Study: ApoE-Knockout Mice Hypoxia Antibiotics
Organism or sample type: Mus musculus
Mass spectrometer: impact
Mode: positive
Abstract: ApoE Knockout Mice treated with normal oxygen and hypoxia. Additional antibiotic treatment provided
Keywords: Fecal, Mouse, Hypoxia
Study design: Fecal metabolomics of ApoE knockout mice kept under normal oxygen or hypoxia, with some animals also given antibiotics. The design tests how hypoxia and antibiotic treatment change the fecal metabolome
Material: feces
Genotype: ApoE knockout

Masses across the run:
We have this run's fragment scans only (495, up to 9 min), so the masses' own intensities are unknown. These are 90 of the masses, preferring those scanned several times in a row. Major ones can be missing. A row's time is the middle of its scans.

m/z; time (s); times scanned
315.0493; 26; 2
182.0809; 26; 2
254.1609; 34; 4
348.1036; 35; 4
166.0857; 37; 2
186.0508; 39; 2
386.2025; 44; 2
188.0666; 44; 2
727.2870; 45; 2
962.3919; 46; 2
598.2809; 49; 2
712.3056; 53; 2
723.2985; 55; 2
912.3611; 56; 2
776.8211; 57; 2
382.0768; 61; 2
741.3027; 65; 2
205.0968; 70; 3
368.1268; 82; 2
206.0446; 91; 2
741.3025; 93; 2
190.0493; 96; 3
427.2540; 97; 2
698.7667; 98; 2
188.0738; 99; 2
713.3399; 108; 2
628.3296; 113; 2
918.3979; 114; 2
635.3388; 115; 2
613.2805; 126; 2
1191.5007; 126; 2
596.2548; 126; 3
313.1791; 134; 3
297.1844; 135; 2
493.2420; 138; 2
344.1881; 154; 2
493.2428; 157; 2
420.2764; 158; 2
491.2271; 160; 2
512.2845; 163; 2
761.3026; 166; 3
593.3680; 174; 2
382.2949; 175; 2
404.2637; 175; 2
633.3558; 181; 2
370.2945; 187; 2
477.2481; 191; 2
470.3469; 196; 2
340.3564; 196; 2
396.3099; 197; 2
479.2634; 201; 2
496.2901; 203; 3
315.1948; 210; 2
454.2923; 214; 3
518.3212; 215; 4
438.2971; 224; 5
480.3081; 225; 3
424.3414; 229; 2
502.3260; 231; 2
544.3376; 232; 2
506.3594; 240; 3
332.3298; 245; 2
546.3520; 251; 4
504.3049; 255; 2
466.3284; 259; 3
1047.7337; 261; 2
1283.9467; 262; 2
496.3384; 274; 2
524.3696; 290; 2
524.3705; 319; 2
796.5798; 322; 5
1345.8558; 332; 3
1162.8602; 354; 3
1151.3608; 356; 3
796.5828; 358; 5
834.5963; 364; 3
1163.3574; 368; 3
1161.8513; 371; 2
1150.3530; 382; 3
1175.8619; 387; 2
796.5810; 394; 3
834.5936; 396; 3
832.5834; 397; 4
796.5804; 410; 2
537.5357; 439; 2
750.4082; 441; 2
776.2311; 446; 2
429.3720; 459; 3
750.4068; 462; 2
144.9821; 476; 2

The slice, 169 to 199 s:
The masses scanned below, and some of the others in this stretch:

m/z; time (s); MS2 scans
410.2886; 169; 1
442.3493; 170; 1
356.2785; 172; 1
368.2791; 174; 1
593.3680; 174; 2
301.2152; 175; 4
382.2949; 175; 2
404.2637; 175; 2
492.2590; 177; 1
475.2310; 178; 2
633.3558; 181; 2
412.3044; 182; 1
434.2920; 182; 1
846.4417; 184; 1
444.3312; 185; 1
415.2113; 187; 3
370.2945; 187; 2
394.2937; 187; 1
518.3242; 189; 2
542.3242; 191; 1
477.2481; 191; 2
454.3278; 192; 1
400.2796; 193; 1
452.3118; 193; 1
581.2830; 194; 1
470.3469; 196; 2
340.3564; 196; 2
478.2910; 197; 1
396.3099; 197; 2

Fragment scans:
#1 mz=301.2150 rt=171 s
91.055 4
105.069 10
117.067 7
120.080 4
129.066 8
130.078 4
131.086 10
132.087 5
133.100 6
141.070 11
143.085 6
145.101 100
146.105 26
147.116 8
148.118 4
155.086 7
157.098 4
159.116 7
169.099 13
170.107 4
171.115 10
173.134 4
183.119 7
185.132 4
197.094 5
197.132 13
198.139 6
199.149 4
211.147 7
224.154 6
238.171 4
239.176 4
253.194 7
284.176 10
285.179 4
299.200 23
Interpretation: The ion is C20H29O2+.

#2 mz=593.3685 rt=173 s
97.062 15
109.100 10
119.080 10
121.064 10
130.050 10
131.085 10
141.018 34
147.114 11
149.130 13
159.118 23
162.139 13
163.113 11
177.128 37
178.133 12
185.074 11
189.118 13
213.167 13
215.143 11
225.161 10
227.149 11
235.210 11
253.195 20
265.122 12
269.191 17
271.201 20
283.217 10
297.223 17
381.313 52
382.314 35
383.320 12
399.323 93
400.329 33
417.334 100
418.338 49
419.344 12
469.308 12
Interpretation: Precursor loses C6H8O6 to 417.334. The ion is C33H53O9+. This scan alone may not settle the call.

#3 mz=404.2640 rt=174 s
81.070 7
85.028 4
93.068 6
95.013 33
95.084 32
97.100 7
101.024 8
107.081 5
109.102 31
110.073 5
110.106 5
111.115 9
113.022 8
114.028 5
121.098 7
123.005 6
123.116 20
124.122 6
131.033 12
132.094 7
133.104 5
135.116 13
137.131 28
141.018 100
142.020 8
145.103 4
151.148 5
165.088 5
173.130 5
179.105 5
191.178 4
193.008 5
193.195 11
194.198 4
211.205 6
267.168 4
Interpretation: Likely formula C20H34O7 ([M+NH4]+, ion C20H38NO7+). This scan alone may not settle the call.
Chance of each structure for C20H34O7 [M+NH4]+:
  CCCCCCCCCCCCCC(=O)OCC(O)C1OC(=O)C(O)=C1O: 9%
  CCCCCCCCCCCCCC(=O)OCC(O)C1OC(=O)C(O)C1=O: 4%
  CCCCCCCCCCCCOC1=C(O)C(C(O)COC(C)=O)OC1=O: 4%
  not listed: 83%

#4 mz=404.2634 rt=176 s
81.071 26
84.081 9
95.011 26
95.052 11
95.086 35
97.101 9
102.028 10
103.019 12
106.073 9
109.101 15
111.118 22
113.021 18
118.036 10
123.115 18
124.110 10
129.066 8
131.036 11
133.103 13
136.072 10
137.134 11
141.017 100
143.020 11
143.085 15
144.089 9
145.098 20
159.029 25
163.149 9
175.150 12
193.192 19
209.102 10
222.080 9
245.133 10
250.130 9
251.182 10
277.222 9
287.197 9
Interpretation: Likely formula C20H34O7 ([M+NH4]+, ion C20H38NO7+).
Chance of each structure for C20H34O7 [M+NH4]+:
  CCCCCCCCCCCCCC(=O)OCC(O)C1OC(=O)C(O)=C1O: 39%
  CCCCCCCCCCCCCC(=O)OC1=C(O)C(=O)OC1C(O)CO: 6%
  CCCCCCCCCCCCOC1=C(O)C(C(O)COC(C)=O)OC1=O: 4%
  not listed: 51%

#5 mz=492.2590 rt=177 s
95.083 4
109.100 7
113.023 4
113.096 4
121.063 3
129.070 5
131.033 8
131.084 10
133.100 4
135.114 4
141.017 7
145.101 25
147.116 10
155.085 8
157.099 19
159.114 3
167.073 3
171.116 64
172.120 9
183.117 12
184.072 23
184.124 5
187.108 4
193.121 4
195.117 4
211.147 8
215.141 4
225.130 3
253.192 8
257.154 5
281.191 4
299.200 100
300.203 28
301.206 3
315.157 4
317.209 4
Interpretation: Likely formula C26H34O8 ([M+NH4]+, ion C26H38NO8+).
Chance of each structure for C26H34O8 [M+NH4]+:
  C#CC1(OC2OC(C(=O)O)C(O)C(O)C2O)CCC2C3CCC4=CC(=O)CCC4C3CCC21C: 39%
  not listed: 61%

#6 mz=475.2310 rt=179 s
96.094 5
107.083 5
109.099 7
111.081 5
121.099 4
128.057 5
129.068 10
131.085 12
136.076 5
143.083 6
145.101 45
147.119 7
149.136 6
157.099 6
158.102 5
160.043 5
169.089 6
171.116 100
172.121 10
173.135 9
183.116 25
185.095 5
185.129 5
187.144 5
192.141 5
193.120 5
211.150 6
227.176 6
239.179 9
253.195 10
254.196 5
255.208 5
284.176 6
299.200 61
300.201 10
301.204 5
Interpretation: Elutes with scan 5, and together they fit one molecule, C26H34O8, as [M+NH4]+ there and [M+H]+ here. The ion is then C26H35O8+.

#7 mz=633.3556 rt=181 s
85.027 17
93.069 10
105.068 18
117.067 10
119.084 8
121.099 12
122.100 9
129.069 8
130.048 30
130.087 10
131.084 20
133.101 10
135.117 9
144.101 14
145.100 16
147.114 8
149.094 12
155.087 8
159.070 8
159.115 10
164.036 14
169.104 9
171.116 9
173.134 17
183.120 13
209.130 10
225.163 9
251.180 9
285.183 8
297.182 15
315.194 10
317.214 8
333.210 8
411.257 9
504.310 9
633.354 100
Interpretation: Precursor loses C5H7NO3 to 504.310. Small ions: 159.115 C12H15+, 145.100 C11H13+, 133.101 C10H13+, 130.087 C6H12NO2+, 93.069 C7H9+.

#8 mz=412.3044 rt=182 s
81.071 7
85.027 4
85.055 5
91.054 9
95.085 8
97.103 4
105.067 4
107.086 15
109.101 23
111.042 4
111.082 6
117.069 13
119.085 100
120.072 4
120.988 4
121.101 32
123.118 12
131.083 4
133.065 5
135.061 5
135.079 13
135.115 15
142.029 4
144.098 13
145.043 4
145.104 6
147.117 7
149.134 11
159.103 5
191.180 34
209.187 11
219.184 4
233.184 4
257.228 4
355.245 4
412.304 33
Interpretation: Peaks explained: 121.101 C9H13+, 119.085 C9H11+, 109.101 C8H13+. The ion is C23H42NO5+.

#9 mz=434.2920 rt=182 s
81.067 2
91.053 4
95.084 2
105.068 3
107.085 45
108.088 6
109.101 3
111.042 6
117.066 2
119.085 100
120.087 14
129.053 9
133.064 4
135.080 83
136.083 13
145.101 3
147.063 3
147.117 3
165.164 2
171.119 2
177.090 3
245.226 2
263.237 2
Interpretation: Small ions: 135.080 C9H11O+, 119.085 C9H11+, 107.085 C8H11+.

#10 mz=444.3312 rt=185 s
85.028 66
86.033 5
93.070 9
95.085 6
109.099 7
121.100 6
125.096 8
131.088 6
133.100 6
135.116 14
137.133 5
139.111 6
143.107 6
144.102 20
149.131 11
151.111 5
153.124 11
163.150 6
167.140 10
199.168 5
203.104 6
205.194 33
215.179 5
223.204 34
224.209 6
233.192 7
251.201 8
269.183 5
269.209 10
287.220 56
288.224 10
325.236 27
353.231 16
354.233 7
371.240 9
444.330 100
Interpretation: Lipid: CAR 17:1;O2 (C24H45NO6, [M+H]+).

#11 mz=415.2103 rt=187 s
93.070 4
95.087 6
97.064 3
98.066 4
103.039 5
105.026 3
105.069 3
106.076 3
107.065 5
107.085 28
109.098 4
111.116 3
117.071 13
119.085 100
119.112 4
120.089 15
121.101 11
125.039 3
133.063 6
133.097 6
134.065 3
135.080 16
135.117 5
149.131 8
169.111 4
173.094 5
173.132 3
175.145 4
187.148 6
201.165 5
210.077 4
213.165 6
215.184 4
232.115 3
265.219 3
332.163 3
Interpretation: Assigned product ions: 135.080 C9H11O+, 119.085 C9H11+, 107.085 C8H11+. Ion formula probably C22H32NaO6+. Likely class: Prenol lipids.

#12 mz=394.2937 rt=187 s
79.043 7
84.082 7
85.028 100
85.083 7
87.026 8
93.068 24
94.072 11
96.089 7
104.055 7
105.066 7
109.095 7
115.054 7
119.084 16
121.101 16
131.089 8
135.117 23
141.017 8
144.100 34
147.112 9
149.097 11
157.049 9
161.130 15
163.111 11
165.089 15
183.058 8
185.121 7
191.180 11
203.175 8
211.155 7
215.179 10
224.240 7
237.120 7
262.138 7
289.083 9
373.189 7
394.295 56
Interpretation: CAR 16:3, C23H39NO4, [M+H]+; acylcarnitine by its class-specific fragments.

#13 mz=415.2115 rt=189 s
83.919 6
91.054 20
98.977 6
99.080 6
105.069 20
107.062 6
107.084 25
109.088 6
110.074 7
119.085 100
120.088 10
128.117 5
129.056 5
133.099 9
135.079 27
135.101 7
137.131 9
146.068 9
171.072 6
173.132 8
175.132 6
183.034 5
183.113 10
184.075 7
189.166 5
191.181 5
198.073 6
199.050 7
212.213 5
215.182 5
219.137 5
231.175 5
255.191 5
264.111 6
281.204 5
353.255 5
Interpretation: Fragments: 119.085 C9H11+, 107.084 C8H11+, 105.069 C8H9+, 91.054 C7H7+. Likely formula C24H30O6 ([M+H]+, ion C24H31O6+).
Chance of each structure:
  Dimethyldibenzylidene sorbitol, Cc1ccc(C2OC3COC(c4ccc(C)c(C)c4)OC3C(C(O)CO)O2)cc1C as [M+H]+: 10%
  COCC(Cc1ccc(OC)c(OC)c1)C(COC)Cc1cc(OC)c2c(c1)OCO2 as [M+H-H2O]+: 10%
  not listed: 80%

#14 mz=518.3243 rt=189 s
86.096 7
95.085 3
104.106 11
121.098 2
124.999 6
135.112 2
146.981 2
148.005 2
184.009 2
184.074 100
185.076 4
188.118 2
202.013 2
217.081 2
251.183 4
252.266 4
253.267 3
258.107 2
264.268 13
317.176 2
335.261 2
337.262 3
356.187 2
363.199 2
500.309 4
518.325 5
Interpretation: Likely formula C26H48NO7P ([M+H]+, ion C26H49NO7P+). Likely class: Glycerophospholipids.

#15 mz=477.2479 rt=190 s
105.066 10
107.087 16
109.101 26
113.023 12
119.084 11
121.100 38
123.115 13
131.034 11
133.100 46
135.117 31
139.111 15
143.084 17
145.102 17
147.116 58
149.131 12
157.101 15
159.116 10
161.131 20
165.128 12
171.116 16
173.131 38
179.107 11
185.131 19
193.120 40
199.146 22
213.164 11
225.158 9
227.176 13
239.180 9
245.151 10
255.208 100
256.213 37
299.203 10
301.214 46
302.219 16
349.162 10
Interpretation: The ion is C26H37O8+.

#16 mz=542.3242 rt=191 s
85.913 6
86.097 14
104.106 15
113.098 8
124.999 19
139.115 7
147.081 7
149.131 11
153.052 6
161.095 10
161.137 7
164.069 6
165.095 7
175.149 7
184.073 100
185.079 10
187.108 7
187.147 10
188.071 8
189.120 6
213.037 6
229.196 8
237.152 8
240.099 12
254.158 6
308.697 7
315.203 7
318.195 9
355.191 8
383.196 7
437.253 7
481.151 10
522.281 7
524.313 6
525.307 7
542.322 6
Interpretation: Assigned ions: 184.073 C5H15NO4P+, 124.999 C2H6O4P+, 104.106 C5H14NO+. [M+H]+ of LPC 20:5, C28H48NO7P (rule-based lipid annotation).

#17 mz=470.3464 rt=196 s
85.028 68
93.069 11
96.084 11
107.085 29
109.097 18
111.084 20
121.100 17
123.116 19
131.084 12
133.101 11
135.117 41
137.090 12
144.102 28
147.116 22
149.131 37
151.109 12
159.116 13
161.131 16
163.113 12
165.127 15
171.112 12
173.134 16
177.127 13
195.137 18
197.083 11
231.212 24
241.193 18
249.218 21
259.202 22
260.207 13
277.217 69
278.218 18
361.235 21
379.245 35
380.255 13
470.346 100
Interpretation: Assigned ions: 135.117 C10H15+, 107.085 C8H11+, 85.028 C4H5O2+. Level 3: CAR 19:2;O2 | C26H47NO6 | [M+H]+.

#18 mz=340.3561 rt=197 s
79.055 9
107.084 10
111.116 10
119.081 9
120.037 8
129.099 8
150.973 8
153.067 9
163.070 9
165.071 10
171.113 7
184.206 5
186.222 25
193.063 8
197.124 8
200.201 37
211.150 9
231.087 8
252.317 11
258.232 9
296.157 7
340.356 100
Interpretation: Ion formula probably C22H46NO+. This scan alone may not settle the call.

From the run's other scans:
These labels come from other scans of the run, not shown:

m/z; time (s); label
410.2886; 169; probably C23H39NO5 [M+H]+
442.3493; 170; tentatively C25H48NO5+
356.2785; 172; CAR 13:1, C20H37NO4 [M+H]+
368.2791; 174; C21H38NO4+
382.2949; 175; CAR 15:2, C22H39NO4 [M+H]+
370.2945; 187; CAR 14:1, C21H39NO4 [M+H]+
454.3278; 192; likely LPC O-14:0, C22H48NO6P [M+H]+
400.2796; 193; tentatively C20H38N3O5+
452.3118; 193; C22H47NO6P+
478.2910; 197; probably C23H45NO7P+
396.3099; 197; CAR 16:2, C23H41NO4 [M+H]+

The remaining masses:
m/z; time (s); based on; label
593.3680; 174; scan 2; probably C33H53O9+
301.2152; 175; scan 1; C20H29O2+
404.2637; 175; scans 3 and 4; probably C20H34O7 [M+NH4]+
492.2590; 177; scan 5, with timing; probably [M+NH4]+ of the molecule that gives 475.2310 (C26H34O8)
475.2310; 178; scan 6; probably C26H34O8 [M+H]+
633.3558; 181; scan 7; not assigned
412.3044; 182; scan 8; C23H42NO5+
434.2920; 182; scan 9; not assigned
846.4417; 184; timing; probably [2M+NH4]+ of the molecule that gives 415.2113 (C24H30O6)
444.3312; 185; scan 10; CAR 17:1;O2, C24H45NO6 [M+H]+
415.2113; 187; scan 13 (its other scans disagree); probably C24H30O6 [M+H]+
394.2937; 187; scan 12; CAR 16:3, C23H39NO4 [M+H]+
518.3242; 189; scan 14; probably C26H48NO7P [M+H]+
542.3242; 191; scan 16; LPC 20:5, C28H48NO7P [M+H]+
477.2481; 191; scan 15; C26H37O8+
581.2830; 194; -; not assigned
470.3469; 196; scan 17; CAR 19:2;O2, C26H47NO6 [M+H]+
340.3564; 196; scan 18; tentatively C22H46NO+

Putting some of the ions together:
- At 178 s, 2 masses probably come from one molecule, C26H34O8: 475.2310 [M+H]+ and 492.2590 [M+NH4]+.
- At 187 s, 2 masses probably come from one molecule, C24H30O6: 415.2113 [M+H]+ and 846.4417 [2M+NH4]+.